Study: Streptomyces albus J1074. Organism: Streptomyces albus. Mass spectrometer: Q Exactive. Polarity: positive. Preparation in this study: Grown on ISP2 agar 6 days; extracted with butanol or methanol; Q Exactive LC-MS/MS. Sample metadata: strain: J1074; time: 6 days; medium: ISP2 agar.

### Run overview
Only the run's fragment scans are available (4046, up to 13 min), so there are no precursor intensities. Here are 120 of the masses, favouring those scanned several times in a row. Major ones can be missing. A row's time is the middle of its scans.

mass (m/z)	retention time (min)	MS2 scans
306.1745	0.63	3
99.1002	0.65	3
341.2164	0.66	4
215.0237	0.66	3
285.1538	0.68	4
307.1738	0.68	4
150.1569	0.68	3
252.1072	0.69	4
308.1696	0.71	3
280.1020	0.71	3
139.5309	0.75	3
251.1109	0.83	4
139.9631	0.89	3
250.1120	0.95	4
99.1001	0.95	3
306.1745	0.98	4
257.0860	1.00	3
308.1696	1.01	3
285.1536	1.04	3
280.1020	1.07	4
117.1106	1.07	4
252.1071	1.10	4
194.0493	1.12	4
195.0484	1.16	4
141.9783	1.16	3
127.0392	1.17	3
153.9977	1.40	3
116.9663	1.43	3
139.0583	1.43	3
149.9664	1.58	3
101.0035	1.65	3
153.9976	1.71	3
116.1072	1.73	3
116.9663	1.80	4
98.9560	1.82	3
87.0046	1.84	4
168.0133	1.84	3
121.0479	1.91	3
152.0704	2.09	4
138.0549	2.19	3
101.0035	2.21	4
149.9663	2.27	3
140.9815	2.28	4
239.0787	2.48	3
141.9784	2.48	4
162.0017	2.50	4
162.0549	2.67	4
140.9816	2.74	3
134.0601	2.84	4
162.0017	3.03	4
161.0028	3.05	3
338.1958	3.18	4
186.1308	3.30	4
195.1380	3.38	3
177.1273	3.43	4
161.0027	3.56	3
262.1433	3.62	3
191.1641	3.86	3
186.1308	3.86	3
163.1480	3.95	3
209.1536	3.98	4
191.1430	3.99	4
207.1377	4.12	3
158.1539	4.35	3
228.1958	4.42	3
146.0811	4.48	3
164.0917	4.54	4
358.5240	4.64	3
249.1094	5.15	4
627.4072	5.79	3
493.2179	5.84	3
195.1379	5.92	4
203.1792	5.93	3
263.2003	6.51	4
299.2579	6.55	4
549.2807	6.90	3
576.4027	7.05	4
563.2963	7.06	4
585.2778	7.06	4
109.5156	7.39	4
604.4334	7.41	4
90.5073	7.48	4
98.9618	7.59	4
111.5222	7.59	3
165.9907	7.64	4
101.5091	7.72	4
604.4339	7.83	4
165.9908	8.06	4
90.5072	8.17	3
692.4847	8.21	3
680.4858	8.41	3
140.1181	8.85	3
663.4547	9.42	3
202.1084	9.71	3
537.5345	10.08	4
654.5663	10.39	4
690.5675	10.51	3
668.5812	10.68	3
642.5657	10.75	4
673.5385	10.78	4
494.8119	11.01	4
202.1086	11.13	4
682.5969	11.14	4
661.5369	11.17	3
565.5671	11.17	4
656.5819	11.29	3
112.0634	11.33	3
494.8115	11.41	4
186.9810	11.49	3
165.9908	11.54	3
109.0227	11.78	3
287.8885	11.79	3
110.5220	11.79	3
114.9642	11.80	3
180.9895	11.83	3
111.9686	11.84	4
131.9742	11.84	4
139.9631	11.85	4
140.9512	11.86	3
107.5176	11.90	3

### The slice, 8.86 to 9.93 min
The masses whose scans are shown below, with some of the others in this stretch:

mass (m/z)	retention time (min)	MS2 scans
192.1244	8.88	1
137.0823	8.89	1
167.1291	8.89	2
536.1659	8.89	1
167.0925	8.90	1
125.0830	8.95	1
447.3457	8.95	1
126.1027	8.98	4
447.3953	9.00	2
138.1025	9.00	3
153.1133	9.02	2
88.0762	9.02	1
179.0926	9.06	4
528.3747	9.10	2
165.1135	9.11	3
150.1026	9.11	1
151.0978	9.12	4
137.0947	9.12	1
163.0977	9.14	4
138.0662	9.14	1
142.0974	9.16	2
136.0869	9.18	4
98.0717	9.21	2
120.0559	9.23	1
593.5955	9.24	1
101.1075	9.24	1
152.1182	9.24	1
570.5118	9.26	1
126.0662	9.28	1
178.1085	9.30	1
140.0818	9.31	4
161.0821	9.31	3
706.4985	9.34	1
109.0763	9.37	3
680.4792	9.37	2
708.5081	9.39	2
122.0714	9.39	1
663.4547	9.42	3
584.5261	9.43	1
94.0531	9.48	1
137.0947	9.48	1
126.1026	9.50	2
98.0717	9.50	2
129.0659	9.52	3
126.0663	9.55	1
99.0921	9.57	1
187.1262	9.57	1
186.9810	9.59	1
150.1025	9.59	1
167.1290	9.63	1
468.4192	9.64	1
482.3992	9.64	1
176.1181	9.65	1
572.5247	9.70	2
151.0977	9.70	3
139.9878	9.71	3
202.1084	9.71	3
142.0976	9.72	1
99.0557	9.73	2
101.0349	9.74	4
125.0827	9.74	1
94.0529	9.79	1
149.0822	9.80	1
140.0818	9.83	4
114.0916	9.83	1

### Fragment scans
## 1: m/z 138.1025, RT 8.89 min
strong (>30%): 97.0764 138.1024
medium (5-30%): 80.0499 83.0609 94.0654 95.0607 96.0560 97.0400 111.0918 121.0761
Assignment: The ion is C7H12N3+.
Annotated peaks: m/z 80.0499 C5H6N+ (C2H6N2 lost); m/z 83.0609 C4H7N2+ (C3H5N lost); m/z 94.0654 C6H8N+ (CH4N2 lost); m/z 95.0607 C5H7N2+ (C2H5N lost); m/z 96.0560 C4H6N3+ (C3H6 lost); m/z 97.0764 C5H9N2+ (C2H3N lost); m/z 111.0918 C6H11N2+ (HCN lost); m/z 121.0761 C7H9N2+ (NH3 lost); m/z 138.1024 C7H12N3+ precursor

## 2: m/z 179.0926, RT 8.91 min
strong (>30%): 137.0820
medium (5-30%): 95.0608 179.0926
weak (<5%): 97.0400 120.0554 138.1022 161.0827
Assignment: The ion is C8H11N4O+.
Annotated peaks: m/z 95.0608 C5H7N2+ (C3H4N2O lost); m/z 137.0820 C6H9N4+ (C2H2O lost); m/z 179.0926 C8H11N4O+ precursor

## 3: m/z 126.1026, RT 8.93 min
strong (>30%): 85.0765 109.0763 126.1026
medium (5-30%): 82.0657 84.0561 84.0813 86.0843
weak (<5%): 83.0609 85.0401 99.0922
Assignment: The ion is C6H12N3+.
Annotated peaks: m/z 82.0657 C5H8N+ (CH4N2 lost); m/z 83.0609 C4H7N2+ (C2H5N lost); m/z 84.0561 C3H6N3+ (C3H6 lost); m/z 84.0813 C5H10N+ (CH2N2 lost); m/z 85.0765 C4H9N2+ (C2H3N lost); m/z 99.0922 C5H11N2+ (HCN lost); m/z 109.0763 C6H9N2+ (NH3 lost); m/z 126.1026 C6H12N3+ precursor

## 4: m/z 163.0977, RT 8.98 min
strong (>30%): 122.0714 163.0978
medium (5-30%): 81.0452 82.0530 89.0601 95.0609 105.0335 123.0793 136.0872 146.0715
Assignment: The ion is C8H11N4+.
Annotated peaks: m/z 81.0452 C4H5N2+ (C4H6N2 lost); m/z 95.0609 C5H7N2+ (C3H4N2 lost); m/z 122.0714 C6H8N3+ (C2H3N lost); m/z 123.0793 C6H9N3+•; m/z 136.0872 C7H10N3+ (HCN lost); m/z 146.0715 C8H8N3+ (NH3 lost); m/z 163.0978 C8H11N4+ precursor

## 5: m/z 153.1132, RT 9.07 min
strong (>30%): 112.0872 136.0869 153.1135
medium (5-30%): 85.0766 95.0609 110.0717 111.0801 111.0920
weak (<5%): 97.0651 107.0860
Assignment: Ion formula probably C7H13N4+.
Annotated peaks: m/z 85.0766 C4H9N2+ (C3H4N2 lost); m/z 95.0609 C5H7N2+ (C2H6N2 lost); m/z 110.0717 C5H8N3+ (C2H5N lost); m/z 111.0920 C6H11N2+ (CH2N2 lost); m/z 112.0872 C5H10N3+ (C2H3N lost); m/z 136.0869 C7H10N3+ (NH3 lost); m/z 153.1135 C7H13N4+ precursor

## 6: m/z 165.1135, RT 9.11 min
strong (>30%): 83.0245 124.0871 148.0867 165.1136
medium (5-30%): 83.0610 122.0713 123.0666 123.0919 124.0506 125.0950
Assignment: The ion is C8H13N4+.
Annotated peaks: m/z 83.0610 C4H7N2+ (C4H6N2 lost); m/z 122.0713 C6H8N3+ (C2H5N lost); m/z 123.0666 C5H7N4+ (C3H6 lost); m/z 123.0919 C7H11N2+ (CH2N2 lost); m/z 124.0871 C6H10N3+ (C2H3N lost); m/z 148.0867 C8H10N3+ (NH3 lost); m/z 165.1136 C8H13N4+ precursor

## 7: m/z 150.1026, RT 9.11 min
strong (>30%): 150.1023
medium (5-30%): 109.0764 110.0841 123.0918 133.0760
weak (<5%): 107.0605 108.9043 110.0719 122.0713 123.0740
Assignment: The ion is C8H12N3+.
Annotated peaks: m/z 107.0605 C6H7N2+ (C2H5N lost); m/z 109.0764 C6H9N2+ (C2H3N lost); m/z 110.0719 C5H8N3+ (C3H4 lost); m/z 122.0713 C6H8N3+ (C2H4 lost); m/z 123.0918 C7H11N2+ (HCN lost); m/z 133.0760 C8H9N2+ (NH3 lost); m/z 150.1023 C8H12N3+ precursor

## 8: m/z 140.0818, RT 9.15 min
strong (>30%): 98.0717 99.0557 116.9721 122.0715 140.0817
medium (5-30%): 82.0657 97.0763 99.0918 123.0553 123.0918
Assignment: The ion is C6H10N3O+.
Annotated peaks: m/z 82.0657 C5H8N+ (CH2N2O lost); m/z 97.0763 C5H9N2+ (HNCO lost); m/z 98.0717 C4H8N3+ (C2H2O lost); m/z 99.0557 C4H7N2O+ (C2H3N lost); m/z 122.0715 C6H8N3+ (H2O lost); m/z 123.0553 C6H7N2O+ (NH3 lost); m/z 140.0817 C6H10N3O+ precursor

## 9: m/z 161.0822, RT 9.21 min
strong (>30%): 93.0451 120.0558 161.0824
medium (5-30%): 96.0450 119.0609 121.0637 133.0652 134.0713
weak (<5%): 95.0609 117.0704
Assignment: The ion is C8H9N4+.
Annotated peaks: m/z 93.0451 C5H5N2+ (C3H4N2 lost); m/z 95.0609 C5H7N2+ (C3H2N2 lost); m/z 119.0609 C7H7N2+ (CH2N2 lost); m/z 120.0558 C6H6N3+ (C2H3N lost); m/z 121.0637 C6H7N3+•; m/z 134.0713 C7H8N3+ (HCN lost); m/z 161.0824 C8H9N4+ precursor

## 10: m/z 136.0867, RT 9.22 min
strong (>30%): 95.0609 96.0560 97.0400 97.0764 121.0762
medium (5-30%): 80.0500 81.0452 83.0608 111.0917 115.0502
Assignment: The ion is C7H10N3+.
Annotated peaks: m/z 80.0500 C5H6N+ (C2H4N2 lost); m/z 81.0452 C4H5N2+ (C3H5N lost); m/z 83.0608 C4H7N2+ (C3H3N lost); m/z 95.0609 C5H7N2+ (C2H3N lost); m/z 96.0560 C4H6N3+ (C3H4 lost); m/z 97.0764 C5H9N2+ (C2HN lost)

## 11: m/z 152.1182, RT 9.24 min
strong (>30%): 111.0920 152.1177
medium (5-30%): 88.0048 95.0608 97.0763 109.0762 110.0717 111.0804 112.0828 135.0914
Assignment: The ion is C8H14N3+.
Annotated peaks: m/z 95.0608 C5H7N2+ (C3H7N lost); m/z 97.0763 C5H9N2+ (C3H5N lost); m/z 109.0762 C6H9N2+ (C2H5N lost); m/z 110.0717 C5H8N3+ (C3H6 lost); m/z 111.0920 C6H11N2+ (C2H3N lost); m/z 135.0914 C8H11N2+ (NH3 lost); m/z 152.1177 C8H14N3+ precursor

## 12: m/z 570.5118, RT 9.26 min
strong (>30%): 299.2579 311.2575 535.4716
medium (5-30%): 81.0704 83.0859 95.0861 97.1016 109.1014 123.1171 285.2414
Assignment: Likely formula C34H64O5 ([M+NH4]+, ion C34H68NO5+).
Annotated peaks: m/z 81.0704 C6H9+; m/z 83.0859 C6H11+; m/z 95.0861 C7H11+; m/z 97.1016 C7H13+; m/z 109.1014 C8H13+; m/z 123.1171 C9H15+; m/z 299.2579 C18H35O3+; m/z 311.2575 C19H35O3+; m/z 535.4716 C34H63O4+ (H2O + NH3 lost)

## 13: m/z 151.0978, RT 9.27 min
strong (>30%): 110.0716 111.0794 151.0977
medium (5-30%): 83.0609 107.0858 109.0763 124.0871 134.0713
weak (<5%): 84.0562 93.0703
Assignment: The ion is C7H11N4+.
Annotated peaks: m/z 83.0609 C4H7N2+ (C3H4N2 lost); m/z 84.0562 C3H6N3+ (C4H5N lost); m/z 109.0763 C6H9N2+ (CH2N2 lost); m/z 110.0716 C5H8N3+ (C2H3N lost); m/z 124.0871 C6H10N3+ (HCN lost); m/z 134.0713 C7H8N3+ (NH3 lost); m/z 151.0977 C7H11N4+ precursor

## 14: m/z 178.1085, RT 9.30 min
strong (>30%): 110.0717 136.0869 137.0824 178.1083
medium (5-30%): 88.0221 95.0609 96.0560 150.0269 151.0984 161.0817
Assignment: Ion formula probably C8H12N5+. This ion alone may not settle the call.
Annotated peaks: m/z 95.0609 C5H7N2+ (C3H5N3 lost); m/z 96.0560 C4H6N3+ (C4H6N2 lost); m/z 110.0717 C5H8N3+ (C3H4N2 lost); m/z 136.0869 C7H10N3+ (CH2N2 lost); m/z 137.0824 C6H9N4+ (C2H3N lost); m/z 151.0984 C7H11N4+ (HCN lost); m/z 161.0817 C8H9N4+ (NH3 lost); m/z 178.1083 C8H12N5+ precursor

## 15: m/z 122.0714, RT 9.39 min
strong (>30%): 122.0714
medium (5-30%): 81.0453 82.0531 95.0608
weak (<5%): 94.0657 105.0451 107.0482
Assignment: The ion is C6H8N3+.
Annotated peaks: m/z 81.0453 C4H5N2+ (C2H3N lost); m/z 95.0608 C5H7N2+ (HCN lost); m/z 105.0451 C6H5N2+ (NH3 lost); m/z 122.0714 C6H8N3+ precursor

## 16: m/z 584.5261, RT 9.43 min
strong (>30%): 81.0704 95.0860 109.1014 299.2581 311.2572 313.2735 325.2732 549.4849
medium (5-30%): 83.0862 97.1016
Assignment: Likely formula C35H66O5 ([M+NH4]+, ion C35H70NO5+).
Annotated peaks: m/z 81.0704 C6H9+; m/z 83.0862 C6H11+; m/z 95.0860 C7H11+; m/z 97.1016 C7H13+; m/z 109.1014 C8H13+; m/z 299.2581 C18H35O3+; m/z 313.2735 C19H37O3+; m/z 325.2732 C20H37O3+

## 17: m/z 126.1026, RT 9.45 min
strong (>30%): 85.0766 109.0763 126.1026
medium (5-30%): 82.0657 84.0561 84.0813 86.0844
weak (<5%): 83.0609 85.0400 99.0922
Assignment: The ion is C6H12N3+. Class: Organonitrogen compounds.
Annotated peaks: m/z 82.0657 C5H8N+ (CH4N2 lost); m/z 83.0609 C4H7N2+ (C2H5N lost); m/z 84.0561 C3H6N3+ (C3H6 lost); m/z 84.0813 C5H10N+ (CH2N2 lost); m/z 85.0766 C4H9N2+ (C2H3N lost); m/z 99.0922 C5H11N2+ (HCN lost); m/z 109.0763 C6H9N2+ (NH3 lost); m/z 126.1026 C6H12N3+ precursor

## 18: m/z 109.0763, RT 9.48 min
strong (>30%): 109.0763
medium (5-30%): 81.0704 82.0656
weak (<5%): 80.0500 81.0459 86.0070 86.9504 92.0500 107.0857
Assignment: Likely formula C6H8N2 ([M+H]+, ion C6H9N2+).
Ranked candidates for C6H8N2 [M+H]+: Adiponitrile, N#CCCCCC#N (0.19); something else (0.81)
Annotated peaks: m/z 80.0500 C5H6N+ (CH3N lost); m/z 81.0459 C4H5N2+ (C2H4 lost); m/z 82.0656 C5H8N+ (HCN lost); m/z 92.0500 C6H6N+ (NH3 lost); m/z 109.0763 C6H9N2+ precursor

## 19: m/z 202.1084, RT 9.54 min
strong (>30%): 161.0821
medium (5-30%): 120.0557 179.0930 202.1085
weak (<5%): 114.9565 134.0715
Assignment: The ion is C10H12N5+.
Annotated peaks: m/z 120.0557 C6H6N3+ (C4H6N2 lost); m/z 161.0821 C8H9N4+ (C2H3N lost); m/z 202.1085 C10H12N5+ precursor

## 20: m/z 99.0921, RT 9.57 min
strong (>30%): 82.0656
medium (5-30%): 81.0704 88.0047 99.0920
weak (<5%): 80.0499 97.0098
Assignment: Ion formula probably C5H11N2+.
Annotated peaks: m/z 82.0656 C5H8N+ (NH3 lost); m/z 99.0920 C5H11N2+ precursor

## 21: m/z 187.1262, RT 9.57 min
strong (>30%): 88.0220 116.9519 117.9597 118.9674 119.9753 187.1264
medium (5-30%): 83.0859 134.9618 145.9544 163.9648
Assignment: Ion formula probably C9H19N2S+. Much of the strong signal is not assigned to this ion.

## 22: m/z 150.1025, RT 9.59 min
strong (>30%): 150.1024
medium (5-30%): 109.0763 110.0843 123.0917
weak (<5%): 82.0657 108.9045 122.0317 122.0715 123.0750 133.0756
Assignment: The ion is C8H12N3+.
Annotated peaks: m/z 82.0657 C5H8N+ (C3H4N2 lost); m/z 109.0763 C6H9N2+ (C2H3N lost); m/z 122.0715 C6H8N3+ (C2H4 lost); m/z 123.0917 C7H11N2+ (HCN lost); m/z 133.0756 C8H9N2+ (NH3 lost); m/z 150.1024 C8H12N3+ precursor

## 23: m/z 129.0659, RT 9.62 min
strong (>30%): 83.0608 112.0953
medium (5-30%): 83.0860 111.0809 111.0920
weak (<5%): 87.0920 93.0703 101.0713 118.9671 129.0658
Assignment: Ion formula probably C5H9N2O2+. Much of the strong signal is not assigned to this ion.

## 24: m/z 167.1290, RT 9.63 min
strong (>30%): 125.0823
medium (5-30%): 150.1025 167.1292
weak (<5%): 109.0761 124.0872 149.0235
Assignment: Likely formula C8H14N4 ([M+H]+, ion C8H15N4+).
Annotated peaks: m/z 109.0761 C6H9N2+ (C2H6N2 lost); m/z 125.0823 C5H9N4+ (C3H6 lost); m/z 150.1025 C8H12N3+ (NH3 lost); m/z 167.1292 C8H15N4+ precursor

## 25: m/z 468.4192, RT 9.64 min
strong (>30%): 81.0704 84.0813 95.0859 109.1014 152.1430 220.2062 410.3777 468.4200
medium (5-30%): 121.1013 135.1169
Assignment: Likely formula C32H53NO ([M+H]+, ion C32H54NO+).
Annotated peaks: m/z 81.0704 C6H9+; m/z 84.0813 C5H10N+; m/z 95.0859 C7H11+; m/z 109.1014 C8H13+; m/z 121.1013 C9H13+; m/z 135.1169 C10H15+; m/z 152.1430 C10H18N+; m/z 220.2062 C15H26N+; m/z 410.3777 C29H48N+ (C3H6O lost); m/z 468.4200 C32H54NO+ precursor

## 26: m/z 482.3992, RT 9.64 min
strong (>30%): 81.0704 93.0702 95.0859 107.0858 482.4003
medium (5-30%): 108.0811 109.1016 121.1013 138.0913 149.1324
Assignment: Likely formula C32H51NO2 ([M+H]+, ion C32H52NO2+).
Annotated peaks: m/z 81.0704 C6H9+; m/z 93.0702 C7H9+; m/z 95.0859 C7H11+; m/z 107.0858 C8H11+; m/z 108.0811 C7H10N+; m/z 109.1016 C8H13+; m/z 121.1013 C9H13+; m/z 138.0913 C8H12NO+; m/z 149.1324 C11H17+; m/z 482.4003 C32H52NO2+ precursor

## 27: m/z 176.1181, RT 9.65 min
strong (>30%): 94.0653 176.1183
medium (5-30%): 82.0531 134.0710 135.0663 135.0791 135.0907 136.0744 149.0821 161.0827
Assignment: The ion is C10H14N3+.
Ranked candidates for C10H13N3 [M+H]+: Cc1nccn1CC1(CC#N)CC1 (0.10); something else (0.90)
Annotated peaks: m/z 94.0653 C6H8N+ (C4H6N2 lost); m/z 134.0710 C7H8N3+ (C3H6 lost); m/z 135.0791 C7H9N3+•; m/z 176.1183 C10H14N3+ precursor

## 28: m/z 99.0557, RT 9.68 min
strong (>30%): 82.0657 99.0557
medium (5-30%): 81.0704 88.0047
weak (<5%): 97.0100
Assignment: The ion is C4H7N2O+. May be an in-source fragment. Much of the strong signal is not assigned to this ion.

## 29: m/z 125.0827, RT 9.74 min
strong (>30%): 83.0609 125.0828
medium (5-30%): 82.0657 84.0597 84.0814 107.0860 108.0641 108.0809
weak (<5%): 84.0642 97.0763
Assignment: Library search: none. No confident formula. Small ions: 108.0809 C7H10N+, 84.0814 C5H10N+, 83.0609 C4H7N2+, 82.0657 C5H8N+.

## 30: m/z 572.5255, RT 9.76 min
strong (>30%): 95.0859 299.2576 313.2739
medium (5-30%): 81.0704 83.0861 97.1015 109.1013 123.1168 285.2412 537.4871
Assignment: Level 3: DG 15:0_16:0 | C34H66O5 | [M+NH4]+.
Annotated peaks: m/z 81.0704 C6H9+; m/z 83.0861 C6H11+; m/z 95.0859 C7H11+; m/z 97.1015 C7H13+; m/z 109.1013 C8H13+; m/z 123.1168 C9H15+; m/z 299.2576 C18H35O3+; m/z 313.2739 C19H37O3+; m/z 537.4871 C34H65O4+ (H2O + NH3 lost)

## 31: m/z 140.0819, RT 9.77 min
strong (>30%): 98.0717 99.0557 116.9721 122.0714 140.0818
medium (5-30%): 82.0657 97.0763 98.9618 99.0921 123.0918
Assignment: The ion is C6H10N3O+.
Annotated peaks: m/z 82.0657 C5H8N+ (CH2N2O lost); m/z 97.0763 C5H9N2+ (HNCO lost); m/z 98.0717 C4H8N3+ (C2H2O lost); m/z 99.0557 C4H7N2O+ (C2H3N lost); m/z 122.0714 C6H8N3+ (H2O lost); m/z 140.0818 C6H10N3O+ precursor

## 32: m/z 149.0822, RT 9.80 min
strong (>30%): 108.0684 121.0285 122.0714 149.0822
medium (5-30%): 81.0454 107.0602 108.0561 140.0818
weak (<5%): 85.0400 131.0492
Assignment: The ion is C7H9N4+.
Annotated peaks: m/z 81.0454 C4H5N2+ (C3H4N2 lost); m/z 107.0602 C6H7N2+ (CH2N2 lost); m/z 108.0561 C5H6N3+ (C2H3N lost); m/z 108.0684 C6H8N2+•; m/z 122.0714 C6H8N3+ (HCN lost); m/z 149.0822 C7H9N4+ precursor

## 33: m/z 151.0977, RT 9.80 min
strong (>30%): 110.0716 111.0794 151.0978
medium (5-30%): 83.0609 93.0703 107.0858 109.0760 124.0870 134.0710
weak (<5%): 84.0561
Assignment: The ion is C7H11N4+.
Annotated peaks: m/z 83.0609 C4H7N2+ (C3H4N2 lost); m/z 84.0561 C3H6N3+ (C4H5N lost); m/z 109.0760 C6H9N2+ (CH2N2 lost); m/z 110.0716 C5H8N3+ (C2H3N lost); m/z 124.0870 C6H10N3+ (HCN lost); m/z 134.0710 C7H8N3+ (NH3 lost); m/z 151.0978 C7H11N4+ precursor

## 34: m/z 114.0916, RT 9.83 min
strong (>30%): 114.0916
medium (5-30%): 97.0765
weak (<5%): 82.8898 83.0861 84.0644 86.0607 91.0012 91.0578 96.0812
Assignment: Ion formula probably C6H12NO+.

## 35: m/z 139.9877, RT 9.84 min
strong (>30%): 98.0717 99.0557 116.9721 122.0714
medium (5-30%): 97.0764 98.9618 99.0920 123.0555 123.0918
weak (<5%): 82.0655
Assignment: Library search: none. No confident formula.

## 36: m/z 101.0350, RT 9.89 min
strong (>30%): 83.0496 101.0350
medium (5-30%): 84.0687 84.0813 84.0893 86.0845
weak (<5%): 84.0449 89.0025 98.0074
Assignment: Ion formula probably C3H5N2O2+. The call may need more than this one scan.

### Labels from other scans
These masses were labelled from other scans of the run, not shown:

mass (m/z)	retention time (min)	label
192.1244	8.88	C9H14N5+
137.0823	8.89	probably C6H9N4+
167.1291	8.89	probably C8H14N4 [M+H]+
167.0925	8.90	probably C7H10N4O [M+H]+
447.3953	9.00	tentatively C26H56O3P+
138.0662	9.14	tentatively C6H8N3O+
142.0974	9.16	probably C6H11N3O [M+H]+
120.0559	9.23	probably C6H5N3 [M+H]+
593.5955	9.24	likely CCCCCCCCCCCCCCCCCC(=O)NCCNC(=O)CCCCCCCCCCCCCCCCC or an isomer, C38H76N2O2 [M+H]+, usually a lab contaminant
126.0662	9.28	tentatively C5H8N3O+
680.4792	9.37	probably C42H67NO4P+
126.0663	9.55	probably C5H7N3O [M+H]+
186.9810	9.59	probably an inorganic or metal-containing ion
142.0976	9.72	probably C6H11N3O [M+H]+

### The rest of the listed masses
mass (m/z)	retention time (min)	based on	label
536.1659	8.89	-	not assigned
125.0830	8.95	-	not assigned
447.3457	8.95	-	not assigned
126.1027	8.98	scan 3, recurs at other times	C6H12N3+ (perhaps background, or a peak's tail)
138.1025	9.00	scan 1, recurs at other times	C7H12N3+ (perhaps background, or a peak's tail)
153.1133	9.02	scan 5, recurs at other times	tentatively C7H13N4+ (perhaps background, or a peak's tail)
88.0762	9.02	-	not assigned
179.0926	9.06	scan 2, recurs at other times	C8H11N4O+ (perhaps background, or a peak's tail)
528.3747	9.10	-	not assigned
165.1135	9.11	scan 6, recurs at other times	C8H13N4+ (perhaps background, or a peak's tail)
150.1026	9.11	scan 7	C8H12N3+
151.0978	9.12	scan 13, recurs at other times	C7H11N4+ (perhaps background, or a peak's tail)
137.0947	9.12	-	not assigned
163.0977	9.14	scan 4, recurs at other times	C8H11N4+ (perhaps background, or a peak's tail)
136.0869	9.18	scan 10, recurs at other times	C7H10N3+ (perhaps background, or a peak's tail)
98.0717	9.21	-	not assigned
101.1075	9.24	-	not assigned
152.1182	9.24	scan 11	C8H14N3+
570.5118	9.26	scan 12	probably C34H64O5 [M+NH4]+
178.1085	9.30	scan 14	tentatively C8H12N5+
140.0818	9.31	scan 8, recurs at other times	C6H10N3O+ (perhaps background, or a peak's tail)
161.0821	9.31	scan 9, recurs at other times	C8H9N4+ (perhaps background, or a peak's tail)
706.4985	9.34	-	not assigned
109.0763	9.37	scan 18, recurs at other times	probably C6H8N2 [M+H]+ (perhaps background, or a peak's tail)
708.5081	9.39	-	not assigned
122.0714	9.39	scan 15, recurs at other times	C6H8N3+ (perhaps background, or a peak's tail)
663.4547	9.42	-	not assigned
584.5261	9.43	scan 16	probably C35H66O5 [M+NH4]+
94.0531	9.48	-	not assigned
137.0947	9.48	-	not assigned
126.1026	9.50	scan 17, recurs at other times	C6H12N3+ (perhaps background, or a peak's tail)
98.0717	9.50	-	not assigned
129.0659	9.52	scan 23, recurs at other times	tentatively C5H9N2O2+ (the spectrum may be mixed) (perhaps background, or a peak's tail)
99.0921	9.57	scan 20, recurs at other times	tentatively C5H11N2+ (perhaps background, or a peak's tail)
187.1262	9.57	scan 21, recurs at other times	tentatively C9H19N2S+ (the spectrum may be mixed) (perhaps background, or a peak's tail)
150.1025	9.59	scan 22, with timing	probably [M+H-NH3]+ of the molecule that gives 167.1290 (C8H14N4)
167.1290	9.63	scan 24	probably C8H14N4 [M+H]+
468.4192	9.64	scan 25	probably C32H53NO [M+H]+
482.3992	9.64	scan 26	probably C32H51NO2 [M+H]+
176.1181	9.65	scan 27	C10H14N3+
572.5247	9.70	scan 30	DG 15:0_16:0, C34H66O5 [M+NH4]+
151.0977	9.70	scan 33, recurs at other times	C7H11N4+ (perhaps background, or a peak's tail)
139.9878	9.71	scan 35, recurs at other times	not assigned (perhaps background, or a peak's tail)
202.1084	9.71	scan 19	C10H12N5+
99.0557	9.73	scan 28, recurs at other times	probably C4H7N2O+ (the spectrum may be mixed) (perhaps background, or a peak's tail)
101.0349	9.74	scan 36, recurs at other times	tentatively C3H5N2O2+ (perhaps background, or a peak's tail)
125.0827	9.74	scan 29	not assigned
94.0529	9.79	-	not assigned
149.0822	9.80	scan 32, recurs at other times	C7H9N4+ (perhaps background, or a peak's tail)
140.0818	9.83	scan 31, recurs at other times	C6H10N3O+ (perhaps background, or a peak's tail)
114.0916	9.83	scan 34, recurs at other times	tentatively C6H12NO+ (perhaps background, or a peak's tail)

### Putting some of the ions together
- At 9.63 min, 2 masses probably come from one molecule, C8H14N4: 167.1290 [M+H]+ and 150.1025 [M+H-NH3]+.